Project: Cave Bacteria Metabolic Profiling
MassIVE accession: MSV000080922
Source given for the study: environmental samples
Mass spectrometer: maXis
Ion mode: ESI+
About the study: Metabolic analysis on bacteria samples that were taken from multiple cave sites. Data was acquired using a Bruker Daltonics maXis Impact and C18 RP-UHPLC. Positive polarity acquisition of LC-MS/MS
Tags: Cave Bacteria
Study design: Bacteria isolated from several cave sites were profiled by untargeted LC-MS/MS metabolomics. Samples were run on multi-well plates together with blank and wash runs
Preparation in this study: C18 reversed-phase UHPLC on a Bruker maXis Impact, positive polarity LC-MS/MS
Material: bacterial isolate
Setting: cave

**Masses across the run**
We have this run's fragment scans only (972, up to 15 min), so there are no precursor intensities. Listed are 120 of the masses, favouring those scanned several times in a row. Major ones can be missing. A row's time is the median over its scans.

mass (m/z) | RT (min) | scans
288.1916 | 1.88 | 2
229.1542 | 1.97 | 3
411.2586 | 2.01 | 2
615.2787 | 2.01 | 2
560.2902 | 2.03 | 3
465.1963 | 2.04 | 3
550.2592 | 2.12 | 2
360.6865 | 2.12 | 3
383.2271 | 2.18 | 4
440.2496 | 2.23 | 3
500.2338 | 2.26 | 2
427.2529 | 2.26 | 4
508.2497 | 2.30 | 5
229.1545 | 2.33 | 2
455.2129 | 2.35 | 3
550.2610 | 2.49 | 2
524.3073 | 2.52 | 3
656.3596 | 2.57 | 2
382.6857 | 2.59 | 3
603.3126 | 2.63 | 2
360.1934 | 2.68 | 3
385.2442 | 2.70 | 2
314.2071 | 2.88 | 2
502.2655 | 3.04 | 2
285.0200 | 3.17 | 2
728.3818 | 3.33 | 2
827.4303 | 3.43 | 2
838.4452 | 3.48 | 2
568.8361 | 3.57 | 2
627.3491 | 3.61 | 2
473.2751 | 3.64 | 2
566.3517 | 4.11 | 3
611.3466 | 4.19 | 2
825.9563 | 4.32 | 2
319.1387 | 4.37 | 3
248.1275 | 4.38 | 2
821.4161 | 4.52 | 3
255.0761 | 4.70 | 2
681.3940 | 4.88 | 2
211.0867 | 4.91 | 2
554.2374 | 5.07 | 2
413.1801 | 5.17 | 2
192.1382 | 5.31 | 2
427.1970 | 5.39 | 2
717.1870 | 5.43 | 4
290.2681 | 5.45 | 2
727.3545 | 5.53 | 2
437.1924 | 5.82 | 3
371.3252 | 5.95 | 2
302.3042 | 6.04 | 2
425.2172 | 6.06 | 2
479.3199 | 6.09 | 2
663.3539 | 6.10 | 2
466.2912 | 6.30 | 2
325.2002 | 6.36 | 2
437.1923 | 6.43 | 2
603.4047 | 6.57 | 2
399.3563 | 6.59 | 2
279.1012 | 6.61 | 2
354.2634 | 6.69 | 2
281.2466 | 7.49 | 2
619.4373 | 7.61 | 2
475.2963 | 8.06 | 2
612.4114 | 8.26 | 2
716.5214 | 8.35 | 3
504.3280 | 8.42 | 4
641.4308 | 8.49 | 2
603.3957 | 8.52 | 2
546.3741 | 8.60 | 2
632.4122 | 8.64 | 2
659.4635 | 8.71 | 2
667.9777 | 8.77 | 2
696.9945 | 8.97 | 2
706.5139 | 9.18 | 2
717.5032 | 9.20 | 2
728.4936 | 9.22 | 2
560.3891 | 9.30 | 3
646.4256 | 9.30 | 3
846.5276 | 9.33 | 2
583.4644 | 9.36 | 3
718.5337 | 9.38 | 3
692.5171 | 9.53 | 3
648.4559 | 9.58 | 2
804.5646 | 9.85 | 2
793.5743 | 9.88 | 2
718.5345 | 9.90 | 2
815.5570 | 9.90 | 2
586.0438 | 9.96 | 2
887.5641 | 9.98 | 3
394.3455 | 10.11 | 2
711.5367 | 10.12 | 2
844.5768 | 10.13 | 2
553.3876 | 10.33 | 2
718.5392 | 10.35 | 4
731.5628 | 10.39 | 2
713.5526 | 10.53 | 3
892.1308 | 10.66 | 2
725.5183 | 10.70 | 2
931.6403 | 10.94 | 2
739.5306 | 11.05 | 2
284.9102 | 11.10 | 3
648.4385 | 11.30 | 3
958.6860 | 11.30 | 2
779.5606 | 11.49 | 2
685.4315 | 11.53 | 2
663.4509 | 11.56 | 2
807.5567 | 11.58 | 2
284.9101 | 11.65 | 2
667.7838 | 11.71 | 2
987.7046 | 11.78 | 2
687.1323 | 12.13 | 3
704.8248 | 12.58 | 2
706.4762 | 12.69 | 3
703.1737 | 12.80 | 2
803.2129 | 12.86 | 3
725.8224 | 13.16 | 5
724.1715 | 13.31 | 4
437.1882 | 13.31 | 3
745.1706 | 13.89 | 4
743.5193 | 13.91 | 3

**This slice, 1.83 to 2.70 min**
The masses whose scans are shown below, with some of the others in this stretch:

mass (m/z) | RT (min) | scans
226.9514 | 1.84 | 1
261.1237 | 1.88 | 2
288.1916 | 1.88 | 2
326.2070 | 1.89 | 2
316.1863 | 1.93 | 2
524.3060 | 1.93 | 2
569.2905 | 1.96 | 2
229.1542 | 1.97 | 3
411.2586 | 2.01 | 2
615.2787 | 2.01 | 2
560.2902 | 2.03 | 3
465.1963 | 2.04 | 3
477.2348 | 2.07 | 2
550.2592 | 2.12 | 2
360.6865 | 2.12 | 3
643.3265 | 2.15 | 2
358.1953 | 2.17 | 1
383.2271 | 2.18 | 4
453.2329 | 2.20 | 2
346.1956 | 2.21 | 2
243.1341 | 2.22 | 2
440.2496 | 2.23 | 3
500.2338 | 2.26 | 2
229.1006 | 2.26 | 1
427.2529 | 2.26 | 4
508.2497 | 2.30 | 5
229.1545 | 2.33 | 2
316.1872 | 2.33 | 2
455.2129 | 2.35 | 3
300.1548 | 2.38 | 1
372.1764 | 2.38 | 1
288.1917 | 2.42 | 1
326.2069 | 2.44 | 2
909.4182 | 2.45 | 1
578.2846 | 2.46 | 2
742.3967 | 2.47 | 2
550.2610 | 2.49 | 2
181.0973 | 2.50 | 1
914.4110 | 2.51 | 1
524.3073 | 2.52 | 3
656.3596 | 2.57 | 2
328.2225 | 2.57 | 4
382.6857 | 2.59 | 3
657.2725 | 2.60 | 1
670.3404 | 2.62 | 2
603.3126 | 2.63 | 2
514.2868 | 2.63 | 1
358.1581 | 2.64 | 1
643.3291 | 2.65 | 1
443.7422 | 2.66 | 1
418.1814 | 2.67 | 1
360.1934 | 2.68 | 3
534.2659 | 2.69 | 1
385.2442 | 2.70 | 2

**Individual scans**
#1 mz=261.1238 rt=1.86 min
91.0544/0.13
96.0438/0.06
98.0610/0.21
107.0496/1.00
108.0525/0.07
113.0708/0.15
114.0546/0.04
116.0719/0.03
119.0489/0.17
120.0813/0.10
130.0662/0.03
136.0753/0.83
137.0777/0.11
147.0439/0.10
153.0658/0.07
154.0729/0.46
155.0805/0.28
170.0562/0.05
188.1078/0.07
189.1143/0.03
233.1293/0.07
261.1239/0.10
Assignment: [M+H]+ of C14H16N2O3. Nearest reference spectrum cyclo(tyrosyl-prolyl), C1CCN2C(=O)C(Cc3ccc(O)cc3)NC(=O)C12; the fit is partial, so an isomer is as likely. (Organic acids and derivatives > Carboxylic acids and derivatives).
Annotated peaks:
- 91.0544: C7H7+
- 96.0438: C5H6NO+
- 98.0610: C5H8NO+
- 107.0496: C7H7O+
- 113.0708: C5H9N2O+
- 114.0546: C5H8NO2+
- 119.0489: C8H7O+
- 136.0753: C8H10NO+
- 147.0439: C9H7O2+
- 153.0658: C7H9N2O2+
- 155.0805: C7H11N2O2+
- 188.1078: C12H14NO+ (C2H3NO2 lost)
- 233.1293: C13H17N2O2+ (CO lost)
- 261.1239: precursor

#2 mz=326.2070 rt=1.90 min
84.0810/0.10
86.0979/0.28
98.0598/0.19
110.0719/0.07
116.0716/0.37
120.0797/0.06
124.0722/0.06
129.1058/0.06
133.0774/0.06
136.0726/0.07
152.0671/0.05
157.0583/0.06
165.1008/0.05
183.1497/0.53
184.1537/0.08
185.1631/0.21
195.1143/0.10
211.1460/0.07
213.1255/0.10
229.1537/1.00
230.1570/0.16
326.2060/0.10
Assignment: Likely formula C16H27N3O4 ([M+H]+, ion C16H28N3O4+).
Annotated peaks:
- 84.0810: C5H10N+
- 86.0979: C5H12N+
- 98.0598: C5H8NO+
- 110.0719: C5H8N3+
- 116.0716: C5H10NO2+
- 120.0797: C8H10N+
- 133.0774: C8H9N2+
- 136.0726: C3H10N3O3+
- 152.0671: C3H10N3O4+
- 165.1008: C9H13N2O+
- 183.1497: C10H19N2O+
- 185.1631: C10H21N2O+
- 195.1143: C10H15N2O2+
- 211.1460: C11H19N2O2+
- 229.1537: C11H21N2O3+ (C5H7NO lost)
- 326.2060: precursor
Possible structures for C16H27N3O4 [M+H]+ (probability):
- Pro-Pro-Ile, CCC(C)C(NC(=O)C1CCCN1C(=O)C1CCCN1)C(=O)O: 0.08
- Pro-Ile-Pro, CCC(C)C(NC(=O)C1CCCN1)C(=O)N1CCCC1C(=O)O: 0.04
- not listed: 0.88

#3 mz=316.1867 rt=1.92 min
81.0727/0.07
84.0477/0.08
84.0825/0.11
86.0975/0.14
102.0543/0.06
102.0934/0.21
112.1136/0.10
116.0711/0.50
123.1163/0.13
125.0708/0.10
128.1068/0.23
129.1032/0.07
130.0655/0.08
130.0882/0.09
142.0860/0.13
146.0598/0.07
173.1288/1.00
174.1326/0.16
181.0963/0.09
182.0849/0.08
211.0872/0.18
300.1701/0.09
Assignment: Likely formula C14H25N3O5 ([M+H]+, ion C14H26N3O5+).
Annotated peaks:
- 84.0825: C5H10N+
- 86.0975: C5H12N+
- 102.0543: C4H8NO2+
- 112.1136: C7H14N+
- 116.0711: C5H10NO2+
- 123.1163: C9H15+
- 125.0708: C6H9N2O+
- 128.1068: C7H14NO+
- 129.1032: C6H13N2O+
- 130.0655: C9H8N+
- 130.0882: C6H12NO2+
- 142.0860: C7H12NO2+
- 146.0598: C9H8NO+
- 173.1288: C8H17N2O2+
- 181.0963: C9H13N2O2+

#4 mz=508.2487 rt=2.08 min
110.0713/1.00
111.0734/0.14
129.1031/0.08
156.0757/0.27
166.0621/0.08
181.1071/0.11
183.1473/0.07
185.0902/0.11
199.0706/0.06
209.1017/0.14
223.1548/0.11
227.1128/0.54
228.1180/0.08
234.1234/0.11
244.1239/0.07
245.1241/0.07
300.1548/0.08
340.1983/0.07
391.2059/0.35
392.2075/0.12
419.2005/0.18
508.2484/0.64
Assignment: Likely formula C22H33N7O7 ([M+H]+, ion C22H34N7O7+).
Annotated peaks:
- 110.0713: C5H8N3+
- 129.1031: C6H13N2O+
- 166.0621: C7H8N3O2+
- 234.1234: C12H16N3O2+
- 244.1239: C5H18N5O6+
- 245.1241: C9H17N4O4+
- 419.2005: C19H27N6O5+ (C3H7NO2 lost)
- 508.2484: precursor

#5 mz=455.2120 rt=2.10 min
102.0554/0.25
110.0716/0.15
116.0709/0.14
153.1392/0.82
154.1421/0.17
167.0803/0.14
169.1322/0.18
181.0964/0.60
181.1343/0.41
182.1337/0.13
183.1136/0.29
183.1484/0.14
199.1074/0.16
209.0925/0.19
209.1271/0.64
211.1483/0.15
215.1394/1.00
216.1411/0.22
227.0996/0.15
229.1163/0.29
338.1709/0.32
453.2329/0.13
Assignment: Best ion formula, uncertain: C20H31N4O8+.
Annotated peaks:
- 102.0554: C4H8NO2+
- 110.0716: C5H8N3+
- 116.0709: C5H10NO2+
- 153.1392: C9H17N2+
- 167.0803: C8H11N2O2+
- 169.1322: C9H17N2O+
- 181.0964: C9H13N2O2+
- 181.1343: C10H17N2O+
- 183.1136: C9H15N2O2+
- 183.1484: C10H19N2O+
- 199.1074: C9H15N2O3+
- 209.0925: C10H13N2O3+
- 211.1483: C16H19+
- 215.1394: C10H19N2O3+
- 227.0996: C5H15N4O6+
- 338.1709: C16H24N3O5+
Possible structures for C20H32N4O9 [M+H-H2O]+ (probability):
- CC(C)C(NC(=O)C1CCCN1C(=O)C(CCC(=O)O)NC(=O)C(N)CCC(=O)O)C(=O)O (in silico): 0.14
- not listed: 0.86

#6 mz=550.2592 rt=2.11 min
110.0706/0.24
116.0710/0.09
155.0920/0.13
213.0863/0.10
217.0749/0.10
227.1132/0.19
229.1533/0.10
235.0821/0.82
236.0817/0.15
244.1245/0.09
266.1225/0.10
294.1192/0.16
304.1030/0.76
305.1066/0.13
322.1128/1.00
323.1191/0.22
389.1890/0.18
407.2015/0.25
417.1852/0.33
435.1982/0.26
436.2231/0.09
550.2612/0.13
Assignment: Best ion formula, uncertain: C24H36N7O8+. This scan alone may not settle the call.
Annotated peaks:
- 110.0706: C5H8N3+
- 116.0710: C5H10NO2+
- 155.0920: C6H11N4O+
- 217.0749: C15H9N2+
- 229.1533: C11H21N2O3+
- 236.0817: C14H10N3O+
- 244.1245: C5H18N5O6+
- 407.2015: C18H27N6O5+
- 550.2612: precursor

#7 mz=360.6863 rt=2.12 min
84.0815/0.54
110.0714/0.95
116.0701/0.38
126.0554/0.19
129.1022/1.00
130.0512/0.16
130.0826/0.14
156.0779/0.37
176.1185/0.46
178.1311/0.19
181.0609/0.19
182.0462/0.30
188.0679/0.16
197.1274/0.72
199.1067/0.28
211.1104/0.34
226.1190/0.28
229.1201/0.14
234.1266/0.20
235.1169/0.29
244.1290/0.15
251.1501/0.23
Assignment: Fragments with one fitting formula: 116.0701 C5H10NO2+, 84.0815 C5H10N+.

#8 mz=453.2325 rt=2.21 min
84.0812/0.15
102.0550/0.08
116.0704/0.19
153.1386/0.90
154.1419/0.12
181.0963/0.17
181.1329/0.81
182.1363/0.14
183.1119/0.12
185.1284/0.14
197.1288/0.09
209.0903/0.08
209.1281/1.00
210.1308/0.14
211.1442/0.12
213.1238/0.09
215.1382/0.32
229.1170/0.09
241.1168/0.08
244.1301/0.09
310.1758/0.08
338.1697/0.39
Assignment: Likely formula C21H32N4O7 ([M+H]+, ion C21H33N4O7+). Likely class: Polypeptides.
Annotated peaks:
- 84.0812: C5H10N+
- 102.0550: C4H8NO2+
- 116.0704: C5H10NO2+
- 153.1386: C9H17N2+
- 181.0963: C9H13N2O2+
- 181.1329: C10H17N2O+
- 183.1119: C9H15N2O2+
- 185.1284: C9H17N2O2+
- 197.1288: C10H17N2O2+
- 209.1281: C11H17N2O2+
- 211.1442: C11H19N2O2+
- 213.1238: C10H17N2O3+
- 215.1382: C10H19N2O3+
- 244.1301: C10H18N3O4+
- 310.1758: C15H24N3O4+
- 338.1697: C16H24N3O5+

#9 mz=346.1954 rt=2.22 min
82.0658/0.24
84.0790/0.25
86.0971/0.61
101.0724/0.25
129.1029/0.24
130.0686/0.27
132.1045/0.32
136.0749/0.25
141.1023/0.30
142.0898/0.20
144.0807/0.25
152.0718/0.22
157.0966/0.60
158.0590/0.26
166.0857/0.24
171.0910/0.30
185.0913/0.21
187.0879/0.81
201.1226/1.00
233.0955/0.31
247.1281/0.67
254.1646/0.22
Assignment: Likely formula C15H27N3O6 ([M+H]+, ion C15H28N3O6+). This scan alone may not settle the call.
Annotated peaks:
- 82.0658: C5H8N+
- 84.0790: C5H10N+
- 86.0971: C5H12N+
- 101.0724: C4H9N2O+
- 129.1029: C6H13N2O+
- 136.0749: C8H10NO+
- 141.1023: C7H13N2O+
- 144.0807: C10H10N+
- 152.0718: C8H10NO2+
- 157.0966: C7H13N2O2+
- 158.0590: C10H8NO+
- 166.0857: C9H12NO2+
- 171.0910: C11H11N2+
- 185.0913: C8H13N2O3+
- 187.0879: C11H11N2O+
- 201.1226: C9H17N2O3+
- 247.1281: C10H19N2O5+ (C5H9NO lost)
Possible structures for C15H27N3O6 [M+H]+ (probability):
- Glu-Val-Val, CC(C)C(NC(=O)C(NC(=O)C(N)CCC(=O)O)C(C)C)C(=O)O: 0.30
- not listed: 0.70

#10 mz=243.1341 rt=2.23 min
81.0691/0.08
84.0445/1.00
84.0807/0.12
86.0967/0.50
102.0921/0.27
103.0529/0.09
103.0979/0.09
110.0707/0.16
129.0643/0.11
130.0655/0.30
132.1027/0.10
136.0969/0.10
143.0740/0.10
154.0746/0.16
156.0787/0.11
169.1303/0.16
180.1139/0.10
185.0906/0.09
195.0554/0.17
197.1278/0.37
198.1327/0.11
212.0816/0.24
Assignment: Likely formula C11H18N2O4 ([M+H]+, ion C11H19N2O4+). Likely class: Carboxylic acids and derivatives.
Annotated peaks:
- 81.0691: C6H9+
- 84.0445: C4H6NO+
- 84.0807: C5H10N+
- 86.0967: C5H12N+
- 102.0921: C5H12NO+
- 103.0529: C8H7+
- 129.0643: C5H9N2O2+
- 130.0655: C9H8N+
- 132.1027: C6H14NO2+
- 136.0969: C5H14NO3+
- 185.0906: C8H13N2O3+ (C3H6O lost)
- 197.1278: C10H17N2O2+ (CH2O2 lost)
Possible structures for C11H18N2O4 [M+H]+ (probability):
- Pyroglutamylleucine, CC(C)CC(NC(=O)C1CCC(=O)N1)C(=O)O: 0.20
- PyroglutamylIsoleucine, CCC(C)C(NC(=O)C1CCC(=O)N1)C(=O)O: 0.04
- not listed: 0.76

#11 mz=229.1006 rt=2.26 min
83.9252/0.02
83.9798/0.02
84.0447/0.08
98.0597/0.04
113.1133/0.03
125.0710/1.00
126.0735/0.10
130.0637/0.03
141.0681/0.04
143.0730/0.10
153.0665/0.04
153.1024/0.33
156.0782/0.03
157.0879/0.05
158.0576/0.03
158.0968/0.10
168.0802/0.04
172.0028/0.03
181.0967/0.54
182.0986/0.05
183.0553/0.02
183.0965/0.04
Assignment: [M+H]+ of C10H16N2O2S; a weak lead is cyclo(methionylpropyl), CSCCC1NC(=O)C2CCCN2C1=O or something close to it.
Annotated peaks:
- 84.0447: C4H6NO+
- 98.0597: C5H8NO+
- 125.0710: C6H9N2O+
- 153.0665: C7H9N2O2+ (C3H8S lost)
- 153.1024: C8H13N2O+ (C2H4OS lost)
- 181.0967: C9H13N2O2+ (CH4S lost)

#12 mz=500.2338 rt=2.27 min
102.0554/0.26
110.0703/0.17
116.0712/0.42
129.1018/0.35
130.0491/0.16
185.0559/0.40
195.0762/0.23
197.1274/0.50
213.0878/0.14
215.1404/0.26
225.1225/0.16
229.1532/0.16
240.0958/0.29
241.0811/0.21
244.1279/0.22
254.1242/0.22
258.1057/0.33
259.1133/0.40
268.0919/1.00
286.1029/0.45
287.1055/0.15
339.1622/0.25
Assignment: Fragments with one fitting formula: 116.0712 C5H10NO2+, 102.0554 C4H8NO2+.

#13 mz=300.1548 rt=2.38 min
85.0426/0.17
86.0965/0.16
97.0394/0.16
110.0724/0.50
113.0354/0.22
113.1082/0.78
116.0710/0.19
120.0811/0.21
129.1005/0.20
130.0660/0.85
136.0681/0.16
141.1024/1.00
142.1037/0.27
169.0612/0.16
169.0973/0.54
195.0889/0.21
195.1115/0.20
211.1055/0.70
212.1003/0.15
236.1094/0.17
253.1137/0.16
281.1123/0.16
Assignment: Best ion formula, uncertain: C13H22N3O5+. Likely class: Carboxylic acids and derivatives. This scan alone may not settle the call.
Annotated peaks:
- 86.0965: C5H12N+
- 97.0394: C4H5N2O+
- 110.0724: C5H8N3+
- 113.0354: C4H5N2O2+
- 113.1082: C6H13N2+
- 116.0710: C5H10NO2+
- 120.0811: C8H10N+
- 129.1005: C6H13N2O+
- 130.0660: C9H8N+
- 141.1024: C7H13N2O+
- 169.0612: C7H9N2O3+
- 169.0973: C8H13N2O2+
- 195.1115: C10H15N2O2+
- 211.1055: C10H15N2O3+ (C3H7NO2 lost)

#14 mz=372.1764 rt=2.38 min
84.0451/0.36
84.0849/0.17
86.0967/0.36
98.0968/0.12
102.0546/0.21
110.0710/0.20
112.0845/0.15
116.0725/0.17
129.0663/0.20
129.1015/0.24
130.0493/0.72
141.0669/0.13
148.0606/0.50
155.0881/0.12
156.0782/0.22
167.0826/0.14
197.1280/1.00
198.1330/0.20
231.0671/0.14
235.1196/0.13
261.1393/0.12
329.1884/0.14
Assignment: Best ion formula, uncertain: C16H26N3O7+.
Annotated peaks:
- 84.0451: C4H6NO+
- 86.0967: C5H12N+
- 98.0968: C6H12N+
- 102.0546: C4H8NO2+
- 110.0710: C5H8N3+
- 116.0725: C5H10NO2+
- 129.0663: C5H9N2O2+
- 129.1015: C6H13N2O+
- 130.0493: C5H8NO3+
- 141.0669: C6H9N2O2+
- 148.0606: C5H10NO4+
- 167.0826: C8H11N2O2+
- 197.1280: C10H17N2O2+
- 231.0671: C13H11O4+
- 235.1196: C10H19O6+

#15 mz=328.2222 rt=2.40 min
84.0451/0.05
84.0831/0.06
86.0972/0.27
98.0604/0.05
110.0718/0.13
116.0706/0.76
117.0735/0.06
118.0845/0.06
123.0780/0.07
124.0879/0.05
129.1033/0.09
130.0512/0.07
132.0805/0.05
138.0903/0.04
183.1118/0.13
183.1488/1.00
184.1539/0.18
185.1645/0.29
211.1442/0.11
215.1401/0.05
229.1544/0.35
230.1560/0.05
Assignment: [M+H]+ of C16H29N3O4; a weak lead is Diprotin B, CC(C)CC(NC(=O)C1CCCN1C(=O)C(N)C(C)C)C(=O)O or something close to it.
Annotated peaks:
- 84.0451: C4H6NO+
- 86.0972: C5H12N+
- 98.0604: C5H8NO+
- 110.0718: C5H8N3+
- 116.0706: C5H10NO2+
- 118.0845: C5H12NO2+
- 123.0780: C3H11N2O3+
- 124.0879: C6H10N3+
- 129.1033: C6H13N2O+
- 130.0512: C5H8NO3+
- 132.0805: C9H10N+
- 138.0903: C8H12NO+
- 183.1118: C9H15N2O2+
- 183.1488: C10H19N2O+
- 185.1645: C10H21N2O+
- 211.1442: C11H19N2O2+
- 215.1401: C10H19N2O3+
- 229.1544: C11H21N2O3+ (C5H9NO lost)
Possible structures for C16H29N3O4 [M+H]+ (probability):
- Diprotin B, CC(C)CC(NC(=O)C1CCCN1C(=O)C(N)C(C)C)C(=O)O: 0.26
- CCC(C)C(NC(=O)C1CCCN1C(=O)C(N)C(C)C)C(=O)O: 0.14
- not listed: 0.60

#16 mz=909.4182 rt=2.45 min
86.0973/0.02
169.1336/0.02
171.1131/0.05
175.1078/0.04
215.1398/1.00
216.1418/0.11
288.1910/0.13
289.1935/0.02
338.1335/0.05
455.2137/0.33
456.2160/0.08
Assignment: Best ion formula, uncertain: C40H61N8O16+.
Annotated peaks:
- 171.1131: C8H15N2O2+
- 175.1078: C7H15N2O3+
- 215.1398: C10H19N2O3+
Possible structures for C20H30N4O8 [2M+H]+ (probability):
- CC(C)C(NC(=O)C1CCCN1C(=O)C(CCC(=O)O)NC(=O)C1CCC(=O)N1)C(=O)O (in silico): 0.16
- not listed: 0.84

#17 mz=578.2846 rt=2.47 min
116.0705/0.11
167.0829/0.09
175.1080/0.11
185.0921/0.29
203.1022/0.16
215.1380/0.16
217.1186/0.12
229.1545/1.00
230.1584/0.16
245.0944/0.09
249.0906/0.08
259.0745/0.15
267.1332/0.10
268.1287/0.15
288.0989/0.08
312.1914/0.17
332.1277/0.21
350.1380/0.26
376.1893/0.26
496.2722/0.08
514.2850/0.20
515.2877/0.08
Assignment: Likely formula C24H43N5O9S ([M+H]+, ion C24H44N5O9S+).
Annotated peaks:
- 116.0705: C5H10NO2+
- 167.0829: C8H11N2O2+
- 175.1080: C7H15N2O3+
- 185.0921: C8H13N2O3+
- 203.1022: C8H15N2O4+
- 215.1380: C10H19N2O3+
- 217.1186: C9H17N2O4+
- 229.1545: C11H21N2O3+
- 268.1287: C12H18N3O4+
- 332.1277: C13H22N3O5S+

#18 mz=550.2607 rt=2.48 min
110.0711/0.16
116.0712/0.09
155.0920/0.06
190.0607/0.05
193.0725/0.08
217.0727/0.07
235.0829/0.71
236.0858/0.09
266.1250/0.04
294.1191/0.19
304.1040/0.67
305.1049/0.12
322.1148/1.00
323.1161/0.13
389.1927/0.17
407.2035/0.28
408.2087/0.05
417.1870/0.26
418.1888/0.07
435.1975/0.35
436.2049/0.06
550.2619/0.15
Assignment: Likely formula C24H35N7O8 ([M+H]+, ion C24H36N7O8+). This scan alone may not settle the call.
Annotated peaks:
- 110.0711: C5H8N3+
- 116.0712: C5H10NO2+
- 155.0920: C6H11N4O+
- 190.0607: C9H8N3O2+
- 322.1148: C13H16N5O5+
- 550.2619: precursor

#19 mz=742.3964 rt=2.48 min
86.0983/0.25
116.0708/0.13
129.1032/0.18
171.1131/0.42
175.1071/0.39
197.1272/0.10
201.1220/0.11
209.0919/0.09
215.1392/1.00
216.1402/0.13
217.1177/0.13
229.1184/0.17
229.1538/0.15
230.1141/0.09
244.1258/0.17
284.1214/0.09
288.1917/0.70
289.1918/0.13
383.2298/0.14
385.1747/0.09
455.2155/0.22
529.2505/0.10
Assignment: Fragments with one fitting formula: 116.0708 C5H10NO2+, 86.0983 C5H12N+.

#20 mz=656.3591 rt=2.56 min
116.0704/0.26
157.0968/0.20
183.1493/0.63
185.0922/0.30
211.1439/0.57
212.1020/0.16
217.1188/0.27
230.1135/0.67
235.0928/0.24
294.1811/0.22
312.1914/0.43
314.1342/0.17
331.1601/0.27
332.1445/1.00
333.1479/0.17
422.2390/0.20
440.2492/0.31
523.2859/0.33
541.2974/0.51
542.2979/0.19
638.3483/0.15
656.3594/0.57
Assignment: Losses from the precursor: H2O to 638.3483. Fragments with one fitting formula: 116.0704 C5H10NO2+.

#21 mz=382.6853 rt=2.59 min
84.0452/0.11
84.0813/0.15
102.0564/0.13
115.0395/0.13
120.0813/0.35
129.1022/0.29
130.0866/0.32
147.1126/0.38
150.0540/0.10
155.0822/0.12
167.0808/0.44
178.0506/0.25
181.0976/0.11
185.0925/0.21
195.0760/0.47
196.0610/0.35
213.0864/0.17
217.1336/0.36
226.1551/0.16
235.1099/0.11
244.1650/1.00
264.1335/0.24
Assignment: Fragments with one fitting formula: 102.0564 C4H8NO2+, 84.0813 C5H10N+, 84.0452 C4H6NO+.

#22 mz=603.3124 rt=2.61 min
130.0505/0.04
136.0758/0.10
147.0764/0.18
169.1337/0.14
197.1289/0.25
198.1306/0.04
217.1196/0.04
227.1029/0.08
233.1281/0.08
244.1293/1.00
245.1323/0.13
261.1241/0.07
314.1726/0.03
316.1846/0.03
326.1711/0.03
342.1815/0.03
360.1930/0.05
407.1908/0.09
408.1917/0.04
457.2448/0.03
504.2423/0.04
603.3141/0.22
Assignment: Likely CC(C)C(N)C(=O)N1CCCC1C(=O)NC(Cc1ccc(O)cc1)C(=O)N1CCCC1C(=O)NC(CCC(N)=O)C(=O)O or a close isomer (C29H42N6O8, [M+H]+). Likely class: Polypeptides.
Annotated peaks:
- 136.0758: C8H10NO+
- 147.0764: C5H11N2O3+
- 169.1337: C9H17N2O+
- 197.1289: C10H17N2O2+
- 233.1281: C13H17N2O2+
- 244.1293: C10H18N3O4+
- 261.1241: C14H17N2O3+
- 504.2423: C24H34N5O7+ (C5H9NO lost)
- 603.3141: precursor

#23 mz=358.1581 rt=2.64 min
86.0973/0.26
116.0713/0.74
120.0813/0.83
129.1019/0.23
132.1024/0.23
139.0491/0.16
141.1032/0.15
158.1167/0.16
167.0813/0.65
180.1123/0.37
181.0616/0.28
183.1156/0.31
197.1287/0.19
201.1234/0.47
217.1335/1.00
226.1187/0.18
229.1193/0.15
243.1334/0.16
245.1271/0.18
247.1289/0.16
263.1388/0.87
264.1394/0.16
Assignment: Best ion formula, uncertain: C15H24N3O7+. This scan alone may not settle the call.
Annotated peaks:
- 86.0973: C5H12N+
- 116.0713: C5H10NO2+
- 120.0813: C8H10N+
- 129.1019: C6H13N2O+
- 132.1024: C6H14NO2+
- 139.0491: C6H7N2O2+
- 141.1032: C7H13N2O+
- 158.1167: C8H16NO2+
- 167.0813: C8H11N2O2+
- 180.1123: C9H14N3O+
- 181.0616: C8H9N2O3+
- 183.1156: C14H15+
- 197.1287: C10H17N2O2+
- 201.1234: C9H17N2O3+
- 217.1335: C13H17N2O+
- 226.1187: C10H16N3O3+
- 229.1193: C10H17N2O4+
- 243.1334: C11H19N2O4+
- 245.1271: C14H17N2O2+
- 247.1289: C10H19N2O5+
- 263.1388: C14H19N2O3+ (CH5NO4 lost)

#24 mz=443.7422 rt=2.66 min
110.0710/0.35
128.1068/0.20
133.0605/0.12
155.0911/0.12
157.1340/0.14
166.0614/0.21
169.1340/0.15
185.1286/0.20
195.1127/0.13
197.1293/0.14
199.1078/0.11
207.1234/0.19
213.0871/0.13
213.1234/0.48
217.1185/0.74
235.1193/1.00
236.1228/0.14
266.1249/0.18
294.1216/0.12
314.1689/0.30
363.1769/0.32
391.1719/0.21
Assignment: Unassigned.

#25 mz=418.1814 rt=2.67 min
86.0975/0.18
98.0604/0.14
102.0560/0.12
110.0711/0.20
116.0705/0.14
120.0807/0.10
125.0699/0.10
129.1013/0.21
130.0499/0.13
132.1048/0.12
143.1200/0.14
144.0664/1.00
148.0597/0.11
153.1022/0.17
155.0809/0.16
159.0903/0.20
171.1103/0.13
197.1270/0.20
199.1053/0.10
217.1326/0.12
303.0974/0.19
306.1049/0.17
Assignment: Likely formula C17H27N3O9 ([M+H]+, ion C17H28N3O9+). This scan alone may not settle the call.
Annotated peaks:
- 86.0975: C5H12N+
- 98.0604: C5H8NO+
- 102.0560: C4H8NO2+
- 110.0711: C5H8N3+
- 116.0705: C5H10NO2+
- 120.0807: C8H10N+
- 125.0699: C6H9N2O+
- 129.1013: C6H13N2O+
- 130.0499: C5H8NO3+
- 144.0664: C6H10NO3+
- 148.0597: C5H10NO4+
- 153.1022: C8H13N2O+
- 155.0809: C7H11N2O2+
- 159.0903: C10H11N2+
- 197.1270: C10H17N2O2+
- 217.1326: C13H17N2O+
- 303.0974: C15H15N2O5+

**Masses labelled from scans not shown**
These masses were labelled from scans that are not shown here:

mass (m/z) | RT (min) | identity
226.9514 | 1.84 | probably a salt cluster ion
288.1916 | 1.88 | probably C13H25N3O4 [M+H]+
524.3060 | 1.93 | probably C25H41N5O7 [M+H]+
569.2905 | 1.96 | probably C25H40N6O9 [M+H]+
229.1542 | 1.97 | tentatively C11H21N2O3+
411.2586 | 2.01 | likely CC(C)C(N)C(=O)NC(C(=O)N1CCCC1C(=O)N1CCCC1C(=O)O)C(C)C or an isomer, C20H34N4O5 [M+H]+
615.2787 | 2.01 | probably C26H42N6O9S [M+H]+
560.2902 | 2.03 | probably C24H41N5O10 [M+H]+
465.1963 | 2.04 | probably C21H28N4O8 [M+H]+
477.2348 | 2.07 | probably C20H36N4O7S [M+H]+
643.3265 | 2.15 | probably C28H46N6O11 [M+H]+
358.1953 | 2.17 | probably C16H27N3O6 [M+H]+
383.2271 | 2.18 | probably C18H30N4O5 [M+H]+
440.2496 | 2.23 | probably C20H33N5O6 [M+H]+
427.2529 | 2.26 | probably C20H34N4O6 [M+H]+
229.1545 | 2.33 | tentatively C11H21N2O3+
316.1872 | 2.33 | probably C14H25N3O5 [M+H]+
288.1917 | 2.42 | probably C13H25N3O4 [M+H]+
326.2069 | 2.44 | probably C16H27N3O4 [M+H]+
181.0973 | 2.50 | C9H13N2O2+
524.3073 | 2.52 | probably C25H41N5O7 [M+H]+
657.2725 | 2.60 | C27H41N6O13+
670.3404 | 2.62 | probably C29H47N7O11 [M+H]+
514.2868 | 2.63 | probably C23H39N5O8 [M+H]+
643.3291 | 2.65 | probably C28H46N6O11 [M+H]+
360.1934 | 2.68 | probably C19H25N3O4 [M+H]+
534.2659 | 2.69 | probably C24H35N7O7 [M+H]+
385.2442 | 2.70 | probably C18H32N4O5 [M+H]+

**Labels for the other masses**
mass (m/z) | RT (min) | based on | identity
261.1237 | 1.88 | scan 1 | tentatively cyclo(tyrosyl-prolyl) or an isomer, C14H16N2O3 [M+H]+
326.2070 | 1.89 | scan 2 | probably C16H27N3O4 [M+H]+
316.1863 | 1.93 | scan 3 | probably C14H25N3O5 [M+H]+
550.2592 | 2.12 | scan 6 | tentatively C24H36N7O8+
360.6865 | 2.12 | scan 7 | no label
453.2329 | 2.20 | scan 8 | probably C21H32N4O7 [M+H]+
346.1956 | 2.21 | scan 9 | probably C15H27N3O6 [M+H]+
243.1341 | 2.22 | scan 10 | probably C11H18N2O4 [M+H]+
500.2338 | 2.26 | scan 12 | no label
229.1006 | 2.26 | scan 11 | tentatively cyclo(methionylpropyl) or an isomer, C10H16N2O2S [M+H]+
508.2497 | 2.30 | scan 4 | probably C22H33N7O7 [M+H]+
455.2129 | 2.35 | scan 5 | tentatively C20H31N4O8+
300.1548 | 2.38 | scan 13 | tentatively C13H22N3O5+
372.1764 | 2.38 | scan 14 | tentatively C16H26N3O7+
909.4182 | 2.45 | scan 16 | tentatively C40H61N8O16+
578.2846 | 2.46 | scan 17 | probably C24H43N5O9S [M+H]+
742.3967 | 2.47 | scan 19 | no label
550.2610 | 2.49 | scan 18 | probably C24H35N7O8 [M+H]+
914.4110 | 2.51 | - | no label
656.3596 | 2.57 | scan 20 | no label
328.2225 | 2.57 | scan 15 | tentatively Diprotin B or an isomer, C16H29N3O4 [M+H]+
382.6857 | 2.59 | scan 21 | no label
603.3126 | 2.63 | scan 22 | likely CC(C)C(N)C(=O)N1CCCC1C(=O)NC(Cc1ccc(O)cc1)C(=O)N1CCCC1C(=O)NC(CCC(N)=O)C(=O)O or an isomer, C29H42N6O8 [M+H]+
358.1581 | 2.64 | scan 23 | tentatively C15H24N3O7+
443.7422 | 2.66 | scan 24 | no label
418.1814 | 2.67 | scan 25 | probably C17H27N3O9 [M+H]+